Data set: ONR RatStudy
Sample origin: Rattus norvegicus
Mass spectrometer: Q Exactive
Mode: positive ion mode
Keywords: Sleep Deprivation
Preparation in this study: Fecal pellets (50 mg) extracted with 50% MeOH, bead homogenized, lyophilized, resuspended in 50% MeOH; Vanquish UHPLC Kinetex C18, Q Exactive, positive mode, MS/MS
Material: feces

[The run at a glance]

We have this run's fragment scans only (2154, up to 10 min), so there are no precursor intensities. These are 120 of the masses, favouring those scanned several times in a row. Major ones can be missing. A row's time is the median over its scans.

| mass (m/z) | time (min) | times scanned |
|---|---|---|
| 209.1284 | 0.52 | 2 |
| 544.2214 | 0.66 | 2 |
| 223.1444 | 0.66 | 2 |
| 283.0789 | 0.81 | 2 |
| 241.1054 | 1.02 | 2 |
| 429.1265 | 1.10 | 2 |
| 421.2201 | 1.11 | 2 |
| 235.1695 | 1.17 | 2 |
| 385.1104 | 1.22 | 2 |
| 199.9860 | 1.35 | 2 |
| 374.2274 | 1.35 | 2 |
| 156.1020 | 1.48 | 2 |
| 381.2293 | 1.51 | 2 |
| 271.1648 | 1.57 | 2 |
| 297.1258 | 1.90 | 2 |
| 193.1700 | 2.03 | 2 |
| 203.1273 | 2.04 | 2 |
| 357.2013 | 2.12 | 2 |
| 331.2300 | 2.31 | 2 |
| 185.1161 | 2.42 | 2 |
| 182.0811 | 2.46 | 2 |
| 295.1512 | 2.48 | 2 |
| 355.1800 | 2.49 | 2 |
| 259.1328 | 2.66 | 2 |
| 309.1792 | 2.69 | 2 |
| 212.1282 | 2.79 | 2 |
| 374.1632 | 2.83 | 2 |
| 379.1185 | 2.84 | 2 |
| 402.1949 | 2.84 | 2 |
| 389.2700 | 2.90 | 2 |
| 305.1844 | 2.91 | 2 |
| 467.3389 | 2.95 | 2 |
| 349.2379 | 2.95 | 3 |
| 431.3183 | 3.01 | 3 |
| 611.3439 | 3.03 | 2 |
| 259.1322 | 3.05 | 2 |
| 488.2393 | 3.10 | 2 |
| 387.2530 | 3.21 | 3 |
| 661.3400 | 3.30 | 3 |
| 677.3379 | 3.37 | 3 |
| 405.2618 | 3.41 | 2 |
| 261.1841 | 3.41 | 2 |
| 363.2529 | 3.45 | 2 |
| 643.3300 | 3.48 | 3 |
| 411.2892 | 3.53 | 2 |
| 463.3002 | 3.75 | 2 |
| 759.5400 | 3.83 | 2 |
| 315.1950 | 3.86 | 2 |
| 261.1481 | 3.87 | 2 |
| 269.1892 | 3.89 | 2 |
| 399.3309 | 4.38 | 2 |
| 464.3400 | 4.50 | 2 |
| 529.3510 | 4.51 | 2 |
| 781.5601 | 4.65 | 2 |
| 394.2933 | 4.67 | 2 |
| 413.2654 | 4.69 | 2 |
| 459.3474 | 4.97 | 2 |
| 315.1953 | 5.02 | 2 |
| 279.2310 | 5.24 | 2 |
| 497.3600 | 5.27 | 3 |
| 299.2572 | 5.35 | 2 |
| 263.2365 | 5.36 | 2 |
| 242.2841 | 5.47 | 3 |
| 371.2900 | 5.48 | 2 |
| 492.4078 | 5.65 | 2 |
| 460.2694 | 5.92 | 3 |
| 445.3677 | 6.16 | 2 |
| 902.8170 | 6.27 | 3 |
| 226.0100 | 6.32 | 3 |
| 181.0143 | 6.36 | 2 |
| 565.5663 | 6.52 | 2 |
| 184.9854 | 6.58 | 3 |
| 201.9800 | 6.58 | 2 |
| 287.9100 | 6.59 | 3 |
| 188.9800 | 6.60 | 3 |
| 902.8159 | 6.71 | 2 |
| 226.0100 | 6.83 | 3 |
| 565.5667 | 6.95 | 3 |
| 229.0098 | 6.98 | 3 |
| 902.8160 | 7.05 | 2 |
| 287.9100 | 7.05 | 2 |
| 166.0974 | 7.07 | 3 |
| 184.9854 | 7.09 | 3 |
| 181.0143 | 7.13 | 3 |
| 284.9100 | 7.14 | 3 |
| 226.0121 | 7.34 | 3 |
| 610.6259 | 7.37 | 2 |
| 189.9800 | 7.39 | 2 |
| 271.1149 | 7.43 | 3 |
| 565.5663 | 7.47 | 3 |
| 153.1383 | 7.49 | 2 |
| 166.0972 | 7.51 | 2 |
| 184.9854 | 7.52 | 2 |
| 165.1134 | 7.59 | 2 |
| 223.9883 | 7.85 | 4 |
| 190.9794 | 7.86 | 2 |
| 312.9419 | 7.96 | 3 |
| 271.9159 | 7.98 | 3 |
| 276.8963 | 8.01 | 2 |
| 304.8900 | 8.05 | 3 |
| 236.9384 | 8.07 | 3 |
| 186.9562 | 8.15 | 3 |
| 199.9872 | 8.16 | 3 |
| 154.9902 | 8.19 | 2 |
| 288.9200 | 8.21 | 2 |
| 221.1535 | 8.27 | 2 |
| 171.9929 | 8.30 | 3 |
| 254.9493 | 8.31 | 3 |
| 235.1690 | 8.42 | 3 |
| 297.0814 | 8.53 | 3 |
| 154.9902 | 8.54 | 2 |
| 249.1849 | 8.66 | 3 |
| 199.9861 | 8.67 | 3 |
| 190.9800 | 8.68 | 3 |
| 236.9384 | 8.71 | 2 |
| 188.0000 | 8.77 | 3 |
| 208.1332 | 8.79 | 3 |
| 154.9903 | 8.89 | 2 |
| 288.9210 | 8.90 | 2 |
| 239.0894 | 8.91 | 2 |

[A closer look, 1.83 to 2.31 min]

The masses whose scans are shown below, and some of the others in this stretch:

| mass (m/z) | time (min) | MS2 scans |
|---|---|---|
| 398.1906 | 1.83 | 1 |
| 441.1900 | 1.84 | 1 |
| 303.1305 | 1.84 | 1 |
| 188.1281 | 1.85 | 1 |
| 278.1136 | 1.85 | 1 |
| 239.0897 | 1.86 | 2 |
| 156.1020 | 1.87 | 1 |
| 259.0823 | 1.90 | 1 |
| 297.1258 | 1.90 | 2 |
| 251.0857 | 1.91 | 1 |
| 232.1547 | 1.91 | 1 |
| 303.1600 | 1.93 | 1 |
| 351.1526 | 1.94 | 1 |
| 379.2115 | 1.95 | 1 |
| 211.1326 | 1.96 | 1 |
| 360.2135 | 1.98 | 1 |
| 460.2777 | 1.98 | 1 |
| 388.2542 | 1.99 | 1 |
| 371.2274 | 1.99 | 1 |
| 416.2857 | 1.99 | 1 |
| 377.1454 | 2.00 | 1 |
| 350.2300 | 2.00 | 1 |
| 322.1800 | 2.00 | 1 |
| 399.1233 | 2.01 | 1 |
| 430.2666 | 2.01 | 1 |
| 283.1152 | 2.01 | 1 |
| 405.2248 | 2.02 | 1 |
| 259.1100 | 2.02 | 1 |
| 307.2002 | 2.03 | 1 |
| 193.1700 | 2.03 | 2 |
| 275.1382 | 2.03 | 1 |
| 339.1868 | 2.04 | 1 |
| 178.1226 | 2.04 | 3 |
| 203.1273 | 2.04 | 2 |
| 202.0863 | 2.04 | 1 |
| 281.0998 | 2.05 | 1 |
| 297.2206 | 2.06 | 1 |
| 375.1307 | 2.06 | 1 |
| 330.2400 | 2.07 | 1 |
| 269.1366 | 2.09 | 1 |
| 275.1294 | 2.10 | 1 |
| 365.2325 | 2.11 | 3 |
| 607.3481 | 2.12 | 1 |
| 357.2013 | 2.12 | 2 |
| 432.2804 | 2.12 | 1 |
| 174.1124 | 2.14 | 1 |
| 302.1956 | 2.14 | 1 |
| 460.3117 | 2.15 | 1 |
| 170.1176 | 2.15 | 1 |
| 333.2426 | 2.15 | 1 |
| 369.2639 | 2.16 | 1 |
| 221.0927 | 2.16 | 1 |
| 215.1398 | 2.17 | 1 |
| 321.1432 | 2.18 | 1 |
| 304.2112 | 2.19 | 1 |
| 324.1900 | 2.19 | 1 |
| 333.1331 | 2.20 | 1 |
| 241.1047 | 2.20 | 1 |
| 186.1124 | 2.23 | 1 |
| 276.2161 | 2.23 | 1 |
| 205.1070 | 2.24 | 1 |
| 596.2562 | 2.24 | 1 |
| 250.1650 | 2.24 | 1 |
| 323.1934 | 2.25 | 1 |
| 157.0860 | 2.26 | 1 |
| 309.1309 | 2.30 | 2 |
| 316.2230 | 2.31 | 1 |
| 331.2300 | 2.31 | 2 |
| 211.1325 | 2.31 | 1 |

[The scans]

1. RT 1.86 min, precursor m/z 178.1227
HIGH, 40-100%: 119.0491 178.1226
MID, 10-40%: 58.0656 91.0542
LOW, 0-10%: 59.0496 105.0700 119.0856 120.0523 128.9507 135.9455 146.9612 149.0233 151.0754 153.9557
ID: Tentatively trimethyl(phenacyl)azanium, C[N+](C)(C)CC(=O)c1ccccc1 (C11H16NO, [M]+).
Structure candidates for C11H16NO [M]+, most likely first: trimethyl(phenacyl)azanium, C[N+](C)(C)CC(=O)c1ccccc1, p=61%; none of these, p=39%
Peaks: 178.1226 C11H16NO+ precursor; 119.0856 C9H11+ (loss of C2H5NO); 119.0491 C8H7O+ (loss of C3H9N); 105.0700 C8H9+ (loss of C3H7NO); 91.0542 C7H7+ (loss of C4H9NO); 59.0496 C3H7O+; 58.0656 C3H8N+

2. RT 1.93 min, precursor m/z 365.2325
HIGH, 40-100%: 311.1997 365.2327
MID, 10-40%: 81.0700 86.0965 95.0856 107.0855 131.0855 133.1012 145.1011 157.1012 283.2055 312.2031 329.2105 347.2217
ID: Losses from the precursor: H2O to 347.2217, 2 H2O to 329.2105, 3 H2O to 311.1997. Small ions: 157.1012 C12H13+, 145.1011 C11H13+, 131.0855 C10H11+, 107.0855 C8H11+, 95.0856 C7H11+, 86.0965 C5H12N+, 81.0700 C6H9+.

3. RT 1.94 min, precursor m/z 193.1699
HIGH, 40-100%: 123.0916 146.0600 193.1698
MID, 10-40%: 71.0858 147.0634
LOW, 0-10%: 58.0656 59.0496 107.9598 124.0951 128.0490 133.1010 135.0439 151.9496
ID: Ion formula probably C12H21N2+.
Peaks: 193.1698 C12H21N2+ precursor; 123.0916 C7H11N2+ (loss of C5H10); 71.0858 C5H11+

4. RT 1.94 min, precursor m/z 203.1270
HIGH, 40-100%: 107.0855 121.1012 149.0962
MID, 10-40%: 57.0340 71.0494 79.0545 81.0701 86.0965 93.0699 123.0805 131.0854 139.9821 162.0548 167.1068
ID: Losses from the precursor: 2 H2O to 167.1068, 3 H2O to 149.0962. Small ions: 86.0965 C5H12N+, 81.0701 C6H9+, 71.0494 C4H7O+, 57.0340 C3H5O+.

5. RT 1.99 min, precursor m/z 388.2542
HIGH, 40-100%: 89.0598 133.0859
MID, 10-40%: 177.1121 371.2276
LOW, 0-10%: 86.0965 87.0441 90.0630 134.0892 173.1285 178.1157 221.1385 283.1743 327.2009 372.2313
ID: Likely Octaethylene glycol, OCCOCCOCCOCCOCCOCCOCCOCCO (C16H34O9, [M+NH4]+). Class: Organooxygen compounds.
Structure candidates for C16H34O9 [M+NH4]+, most likely first: Octaethylene glycol, OCCOCCOCCOCCOCCOCCOCCOCCO, p=90%; none of these, p=10%
Peaks: 371.2276 C16H35O9+ (loss of NH3); 177.1121 C8H17O4+ (piece *CCOCCOCCOCCO); 89.0598 C4H9O2+ (piece *CCOCCO)

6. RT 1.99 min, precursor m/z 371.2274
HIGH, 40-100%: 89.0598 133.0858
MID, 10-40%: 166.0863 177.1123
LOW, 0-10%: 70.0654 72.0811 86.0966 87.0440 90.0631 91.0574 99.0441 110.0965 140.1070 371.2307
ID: Comes out with scan 5, and together they fit one molecule, C16H34O9, as [M+NH4]+ there and [M+H]+ here. Tentatively Octaethylene glycol, OCCOCCOCCOCCOCCOCCOCCOCCO (C16H34O9, [M+H]+). Another ion of the same compound would help confirm this.
Peaks: 371.2307 C16H35O9+ precursor; 177.1123 C8H17O4+; 99.0441 C5H7O2+; 89.0598 C4H9O2+

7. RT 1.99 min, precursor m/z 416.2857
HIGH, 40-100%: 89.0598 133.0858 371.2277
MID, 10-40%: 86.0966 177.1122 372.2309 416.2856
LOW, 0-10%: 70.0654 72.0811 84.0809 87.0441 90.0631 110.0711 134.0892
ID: C18H42NO9+; most likely C18H38O9 as [M+NH4]+. No structure assigned.
Structure candidates for C18H38O9 [M+NH4]+, most likely first: 3,6,9,12,15,18,21,24-octaoxahexacosan-1-ol, CCOCCOCCOCCOCCOCCOCCOCCOCCO, p=41%; none of these, p=59%
Peaks: 416.2856 C18H42NO9+ precursor; 371.2277 C16H35O9+ (loss of C2H7N); 177.1122 C8H17O4+; 89.0598 C4H9O2+

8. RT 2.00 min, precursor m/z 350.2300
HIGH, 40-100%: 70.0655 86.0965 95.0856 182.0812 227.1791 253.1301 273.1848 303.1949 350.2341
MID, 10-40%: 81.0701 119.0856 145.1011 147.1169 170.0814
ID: Ion formula probably C20H32NO4+.
Peaks: 350.2341 C20H32NO4+ precursor; 303.1949 C19H27O3+ (loss of CH5NO); 273.1848 C18H25O2+ (loss of C2H7NO2); 253.1301 C13H19NO4+•; 227.1791 C17H23+; 182.0812 C9H12NO3+; 170.0814 C8H12NO3+; 147.1169 C11H15+; 145.1011 C11H13+; 119.0856 C9H11+; 95.0856 C7H11+; 86.0965 C5H12N+; 81.0701 C6H9+; 70.0655 C4H8N+

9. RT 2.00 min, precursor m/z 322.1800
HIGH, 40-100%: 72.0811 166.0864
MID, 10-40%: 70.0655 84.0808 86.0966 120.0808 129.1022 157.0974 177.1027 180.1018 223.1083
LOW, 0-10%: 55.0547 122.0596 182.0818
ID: Candidate ion formulas, none certain: C21H24NO2+ 0.39; C13H28N3O4S+ 0.10. Small ions: 120.0808 C8H10N+, 86.0966 C5H12N+, 84.0808 C5H10N+, 72.0811 C4H10N+, 70.0655 C4H8N+, 55.0547 C4H7+.

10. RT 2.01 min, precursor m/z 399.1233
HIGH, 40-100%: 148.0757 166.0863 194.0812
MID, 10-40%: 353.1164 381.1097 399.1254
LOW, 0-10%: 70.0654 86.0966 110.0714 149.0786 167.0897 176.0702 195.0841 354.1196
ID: Candidate ion formulas, none certain: C17H23N2O7S+ 0.16. Losses from the precursor: CH2O2 to 353.1164. Small ions: 86.0966 C5H12N+, 70.0654 C4H8N+.

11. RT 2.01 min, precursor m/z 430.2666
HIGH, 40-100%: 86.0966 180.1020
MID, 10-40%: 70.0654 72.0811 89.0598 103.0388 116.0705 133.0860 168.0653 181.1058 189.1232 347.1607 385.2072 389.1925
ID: Ion formula probably C19H36N5O6+. This scan alone may not settle the call.
Peaks: 385.2072 C17H29N4O6+ (loss of C2H7N); 189.1232 C8H17N2O3+; 180.1020 C10H14NO2+; 168.0653 C8H10NO3+; 116.0705 C5H10NO2+; 103.0388 C4H7O3+; 89.0598 C4H9O2+; 86.0966 C5H12N+; 72.0811 C4H10N+; 70.0654 C4H8N+

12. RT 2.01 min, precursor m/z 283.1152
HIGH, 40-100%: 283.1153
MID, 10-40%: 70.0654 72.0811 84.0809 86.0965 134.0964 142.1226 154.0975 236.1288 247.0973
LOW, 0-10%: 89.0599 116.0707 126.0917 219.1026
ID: Small ions: 134.0964 C9H12N+, 126.0917 C7H12NO+, 116.0707 C5H10NO2+, 89.0599 C4H9O2+, 86.0965 C5H12N+, 84.0809 C5H10N+, 72.0811 C4H10N+, 70.0654 C4H8N+.

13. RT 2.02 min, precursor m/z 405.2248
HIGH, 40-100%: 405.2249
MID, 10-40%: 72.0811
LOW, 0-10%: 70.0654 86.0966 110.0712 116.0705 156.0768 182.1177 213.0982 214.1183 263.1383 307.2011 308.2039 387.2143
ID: Losses from the precursor: H2O to 387.2143. Small ions: 116.0705 C5H10NO2+, 86.0966 C5H12N+, 72.0811 C4H10N+, 70.0654 C4H8N+.

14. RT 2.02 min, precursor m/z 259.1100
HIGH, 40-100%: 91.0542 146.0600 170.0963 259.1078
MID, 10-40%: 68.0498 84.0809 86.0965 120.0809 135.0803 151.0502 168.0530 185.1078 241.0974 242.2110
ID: Small ions: 120.0809 C8H10N+, 91.0542 C7H7+, 86.0965 C5H12N+, 84.0809 C5H10N+, 68.0498 C4H6N+.

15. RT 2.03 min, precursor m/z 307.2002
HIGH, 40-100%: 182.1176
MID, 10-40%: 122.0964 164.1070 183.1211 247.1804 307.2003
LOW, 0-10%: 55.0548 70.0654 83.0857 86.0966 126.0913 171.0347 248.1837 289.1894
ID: Ion formula probably C17H27N2O3+.
Peaks: 307.2003 C17H27N2O3+ precursor; 247.1804 C15H23N2O+ (loss of C2H4O2); 182.1176 C10H16NO2+; 164.1070 C10H14NO+; 126.0913 C7H12NO+; 122.0964 C8H12N+; 83.0857 C6H11+

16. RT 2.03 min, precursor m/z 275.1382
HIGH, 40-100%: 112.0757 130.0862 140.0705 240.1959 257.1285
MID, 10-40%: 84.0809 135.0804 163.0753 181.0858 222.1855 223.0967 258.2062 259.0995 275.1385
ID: Candidate ion formulas, none certain: C15H19N2O3+ 0.85. The first would be C15H18N2O3 as [M+H]+. If C15H19N2O3+: peaks explained: 257.1285 C15H17N2O2+, 181.0858 C10H13O3+, 163.0753 C10H11O2+, 140.0705 C7H10NO2+, 135.0804 C9H11O+, 130.0862 C6H12NO2+, 112.0757 C6H10NO+, 84.0809 C5H10N+. Losses from the precursor: H2O to 257.1285.

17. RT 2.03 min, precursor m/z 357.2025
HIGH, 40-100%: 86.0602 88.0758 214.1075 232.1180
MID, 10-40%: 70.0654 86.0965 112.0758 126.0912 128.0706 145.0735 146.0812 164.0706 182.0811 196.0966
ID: Candidate ion formulas, none certain: C17H29N2O6+ 0.27. Small ions: 146.0812 C6H12NO3+, 88.0758 C4H10NO+, 86.0965 C5H12N+, 86.0602 C4H8NO+, 70.0654 C4H8N+.

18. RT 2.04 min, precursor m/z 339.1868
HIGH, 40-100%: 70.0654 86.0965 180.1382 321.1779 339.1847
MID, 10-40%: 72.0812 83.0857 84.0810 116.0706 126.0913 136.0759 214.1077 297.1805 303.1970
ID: Candidate ion formulas, none certain: C12H27N4O7+ 0.22. Small ions: 136.0759 C8H10NO+, 116.0706 C5H10NO2+, 86.0965 C5H12N+, 84.0810 C5H10N+, 83.0857 C6H11+, 72.0812 C4H10N+, 70.0654 C4H8N+.

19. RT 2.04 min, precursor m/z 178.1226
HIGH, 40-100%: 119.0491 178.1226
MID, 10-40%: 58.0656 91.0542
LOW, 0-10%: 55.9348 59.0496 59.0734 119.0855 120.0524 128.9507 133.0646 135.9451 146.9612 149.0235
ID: Tentatively trimethyl(phenacyl)azanium, C[N+](C)(C)CC(=O)c1ccccc1 (C11H16NO, [M]+).
Structure candidates for C11H16NO [M]+, most likely first: trimethyl(phenacyl)azanium, C[N+](C)(C)CC(=O)c1ccccc1, p=61%; none of these, p=39%
Peaks: 178.1226 C11H16NO+ precursor; 133.0646 C9H9O+ (loss of C2H7N); 119.0855 C9H11+ (loss of C2H5NO); 119.0491 C8H7O+ (loss of C3H9N); 91.0542 C7H7+ (loss of C4H9NO); 59.0496 C3H7O+; 58.0656 C3H8N+

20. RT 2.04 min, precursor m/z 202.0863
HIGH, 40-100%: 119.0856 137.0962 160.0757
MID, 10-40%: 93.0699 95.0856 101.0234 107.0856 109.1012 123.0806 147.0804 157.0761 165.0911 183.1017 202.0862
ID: Ion formula probably C12H12NO2+.

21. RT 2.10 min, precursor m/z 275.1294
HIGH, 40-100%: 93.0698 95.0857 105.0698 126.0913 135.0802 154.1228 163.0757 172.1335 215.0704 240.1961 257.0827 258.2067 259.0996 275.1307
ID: Small ions: 105.0698 C8H9+, 95.0857 C7H11+, 93.0698 C7H9+.

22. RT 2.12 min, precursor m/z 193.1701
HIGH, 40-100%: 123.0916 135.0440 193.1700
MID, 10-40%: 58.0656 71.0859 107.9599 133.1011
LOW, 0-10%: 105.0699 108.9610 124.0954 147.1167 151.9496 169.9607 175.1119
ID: Ion formula probably C12H21N2+.
Peaks: 193.1700 C12H21N2+ precursor; 147.1167 C11H15+ (loss of CH6N2); 123.0916 C7H11N2+ (loss of C5H10); 105.0699 C8H9+ (loss of C4H12N2); 71.0859 C5H11+; 58.0656 C3H8N+

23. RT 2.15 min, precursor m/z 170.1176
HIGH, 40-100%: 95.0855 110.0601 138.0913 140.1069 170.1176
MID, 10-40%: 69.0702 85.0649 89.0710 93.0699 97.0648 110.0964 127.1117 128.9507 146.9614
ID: C9H16NO2+; most likely C9H15NO2 as [M+H]+. No structure assigned.
Peaks: 170.1176 C9H16NO2+ precursor; 140.1069 C8H14NO+ (loss of CH2O); 138.0913 C8H12NO+ (loss of CH4O); 127.1117 C8H15O+ (loss of HNCO); 110.0964 C7H12N+ (loss of C2H4O2); 110.0601 C6H8NO+ (loss of C3H8O); 97.0648 C6H9O+ (loss of C3H7NO); 95.0855 C7H11+ (loss of C2H5NO2); 93.0699 C7H9+ (loss of C2H7NO2); 85.0649 C5H9O+ (loss of C4H7NO); 69.0702 C5H9+

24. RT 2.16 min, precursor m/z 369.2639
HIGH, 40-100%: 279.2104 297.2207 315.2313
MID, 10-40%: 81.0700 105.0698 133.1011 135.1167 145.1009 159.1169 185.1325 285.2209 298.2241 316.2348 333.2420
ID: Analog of 5beta-Bufol (CC(CCCC(C)(O)CO)C1CCC2C3C(O)CC4CC(O)CCC4(C)C3CC(O)C12C); mass difference -84.0939, -C6H12. That gives C21H36O5 ([M+H]+). The scaffold is a hypothesis.
Peaks: 333.2420 C21H33O3+ (loss of 2 H2O); 315.2313 C21H31O2+ (loss of 3 H2O); 297.2207 C21H29O+; 279.2104 C21H27+; 185.1325 C14H17+; 159.1169 C12H15+; 145.1009 C11H13+; 135.1167 C10H15+; 105.0698 C8H9+

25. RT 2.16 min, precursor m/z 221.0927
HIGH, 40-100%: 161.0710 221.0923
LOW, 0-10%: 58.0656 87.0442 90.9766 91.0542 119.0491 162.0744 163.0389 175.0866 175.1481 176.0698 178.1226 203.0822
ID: C11H13N2O3+; most likely C11H12N2O3 as [M+H]+. No structure assigned.
Peaks: 221.0923 C11H13N2O3+ precursor; 203.0822 C11H11N2O2+ (loss of H2O); 176.0698 C10H10NO2+ (loss of CH3NO); 175.0866 C10H11N2O+ (loss of CH2O2); 163.0389 C9H7O3+ (loss of C2H6N2); 161.0710 C9H9N2O+ (loss of C2H4O2); 119.0491 C8H7O+; 91.0542 C7H7+; 87.0442 C4H7O2+; 58.0656 C3H8N+

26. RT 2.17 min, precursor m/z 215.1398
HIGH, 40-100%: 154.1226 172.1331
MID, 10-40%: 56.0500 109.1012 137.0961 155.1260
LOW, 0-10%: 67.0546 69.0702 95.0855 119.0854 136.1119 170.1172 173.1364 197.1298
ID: Ion formula C10H19N2O3+; adduct and structure open.
Peaks: 172.1331 C9H18NO2+ (loss of HNCO); 170.1172 C9H16NO2+ (loss of CH3NO); 154.1226 C9H16NO+ (loss of CH3NO2); 137.0961 C9H13O+ (loss of CH6N2O2); 119.0854 C9H11+; 109.1012 C8H13+; 95.0855 C7H11+; 69.0702 C5H9+; 67.0546 C5H7+; 56.0500 C3H6N+

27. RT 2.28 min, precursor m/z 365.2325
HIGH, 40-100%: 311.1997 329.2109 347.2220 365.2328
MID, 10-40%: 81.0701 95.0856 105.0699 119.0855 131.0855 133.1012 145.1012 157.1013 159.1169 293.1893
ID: Losses from the precursor: H2O to 347.2220, 2 H2O to 329.2109, 3 H2O to 311.1997. Small ions: 159.1169 C12H15+, 157.1013 C12H13+, 145.1012 C11H13+, 131.0855 C10H11+, 119.0855 C9H11+, 105.0699 C8H9+, 95.0856 C7H11+, 81.0701 C6H9+.

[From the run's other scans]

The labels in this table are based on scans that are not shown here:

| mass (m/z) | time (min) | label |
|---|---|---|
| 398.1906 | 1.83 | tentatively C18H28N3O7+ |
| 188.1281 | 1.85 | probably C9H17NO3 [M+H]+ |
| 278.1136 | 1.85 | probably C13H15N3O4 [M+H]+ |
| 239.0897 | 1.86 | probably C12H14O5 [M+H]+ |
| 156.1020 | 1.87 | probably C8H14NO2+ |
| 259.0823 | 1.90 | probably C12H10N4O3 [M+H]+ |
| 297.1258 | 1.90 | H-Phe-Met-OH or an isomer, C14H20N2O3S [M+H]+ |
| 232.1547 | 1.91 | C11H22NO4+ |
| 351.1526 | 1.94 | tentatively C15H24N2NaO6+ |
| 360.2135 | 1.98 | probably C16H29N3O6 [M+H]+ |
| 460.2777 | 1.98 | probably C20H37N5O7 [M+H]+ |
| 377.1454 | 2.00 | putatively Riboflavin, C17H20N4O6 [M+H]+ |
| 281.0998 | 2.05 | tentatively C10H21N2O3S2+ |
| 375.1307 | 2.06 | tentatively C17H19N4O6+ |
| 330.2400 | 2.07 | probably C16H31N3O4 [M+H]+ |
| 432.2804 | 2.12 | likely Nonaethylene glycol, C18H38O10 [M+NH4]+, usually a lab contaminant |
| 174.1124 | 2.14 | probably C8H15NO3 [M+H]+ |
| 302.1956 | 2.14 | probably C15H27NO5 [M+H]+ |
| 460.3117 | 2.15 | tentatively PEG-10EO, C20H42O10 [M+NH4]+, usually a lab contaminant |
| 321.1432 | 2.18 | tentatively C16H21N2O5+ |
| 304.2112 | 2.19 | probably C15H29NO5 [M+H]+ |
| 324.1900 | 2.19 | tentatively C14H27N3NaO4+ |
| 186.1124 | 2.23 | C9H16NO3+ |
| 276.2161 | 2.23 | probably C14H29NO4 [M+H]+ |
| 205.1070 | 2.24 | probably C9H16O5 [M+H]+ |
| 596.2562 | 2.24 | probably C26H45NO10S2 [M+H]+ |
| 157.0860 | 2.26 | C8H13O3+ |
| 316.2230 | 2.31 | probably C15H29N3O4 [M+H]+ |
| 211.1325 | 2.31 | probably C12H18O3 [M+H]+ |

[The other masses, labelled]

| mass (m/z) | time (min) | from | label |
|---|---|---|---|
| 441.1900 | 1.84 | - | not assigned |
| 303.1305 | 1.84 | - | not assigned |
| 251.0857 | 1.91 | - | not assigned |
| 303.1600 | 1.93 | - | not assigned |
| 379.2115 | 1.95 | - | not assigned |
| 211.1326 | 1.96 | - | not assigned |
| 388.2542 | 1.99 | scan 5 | likely Octaethylene glycol, C16H34O9 [M+NH4]+, usually a lab contaminant |
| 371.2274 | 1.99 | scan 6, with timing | probably [M+H]+ of the molecule that gives 388.2542 (likely Octaethylene glycol), usually a lab contaminant |
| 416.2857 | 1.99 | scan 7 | probably C18H38O9 [M+NH4]+, in a PEG-type series, so probably a contaminant |
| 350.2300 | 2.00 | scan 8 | tentatively C20H32NO4+ |
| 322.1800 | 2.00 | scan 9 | not assigned |
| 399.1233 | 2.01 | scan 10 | not assigned |
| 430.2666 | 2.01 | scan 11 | tentatively C19H36N5O6+ |
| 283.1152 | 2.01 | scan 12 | not assigned |
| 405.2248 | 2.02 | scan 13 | not assigned |
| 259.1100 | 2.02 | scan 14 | not assigned |
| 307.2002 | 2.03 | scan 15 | tentatively C17H27N2O3+ |
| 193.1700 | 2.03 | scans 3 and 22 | tentatively C12H21N2+ |
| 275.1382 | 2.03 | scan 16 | not assigned |
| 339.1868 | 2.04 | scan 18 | not assigned |
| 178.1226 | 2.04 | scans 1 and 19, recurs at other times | tentatively trimethyl(phenacyl)azanium, C11H16NO [M]+ (perhaps background, or a peak's tail) |
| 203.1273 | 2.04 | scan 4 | not assigned |
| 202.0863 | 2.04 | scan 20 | tentatively C12H12NO2+ |
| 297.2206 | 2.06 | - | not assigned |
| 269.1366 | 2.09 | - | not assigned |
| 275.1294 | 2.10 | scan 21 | not assigned |
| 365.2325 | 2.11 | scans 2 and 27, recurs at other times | not assigned (perhaps background, or a peak's tail) |
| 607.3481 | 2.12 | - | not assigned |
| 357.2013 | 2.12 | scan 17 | not assigned |
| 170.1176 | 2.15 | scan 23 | probably C9H15NO2 [M+H]+ |
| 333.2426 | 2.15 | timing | probably [M+H-2H2O]+ of the molecule that gives 369.2639 (C21H36O5) |
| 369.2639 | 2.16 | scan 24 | probably C21H36O5 [M+H]+ |
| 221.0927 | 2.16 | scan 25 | probably C11H12N2O3 [M+H]+ |
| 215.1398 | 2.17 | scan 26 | C10H19N2O3+ |
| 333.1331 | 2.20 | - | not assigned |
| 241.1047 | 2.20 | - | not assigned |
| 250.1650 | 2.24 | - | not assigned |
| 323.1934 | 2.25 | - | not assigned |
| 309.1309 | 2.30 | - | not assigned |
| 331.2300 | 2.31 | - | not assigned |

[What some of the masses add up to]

- At 1.99 min, 2 masses probably come from one molecule, likely Octaethylene glycol (C16H34O9), usually a lab contaminant: 388.2542 [M+NH4]+ and 371.2274 [M+H]+.
- At 2.16 min, 2 masses probably come from one molecule, C21H36O5: 369.2639 [M+H]+ and 333.2426 [M+H-2H2O]+.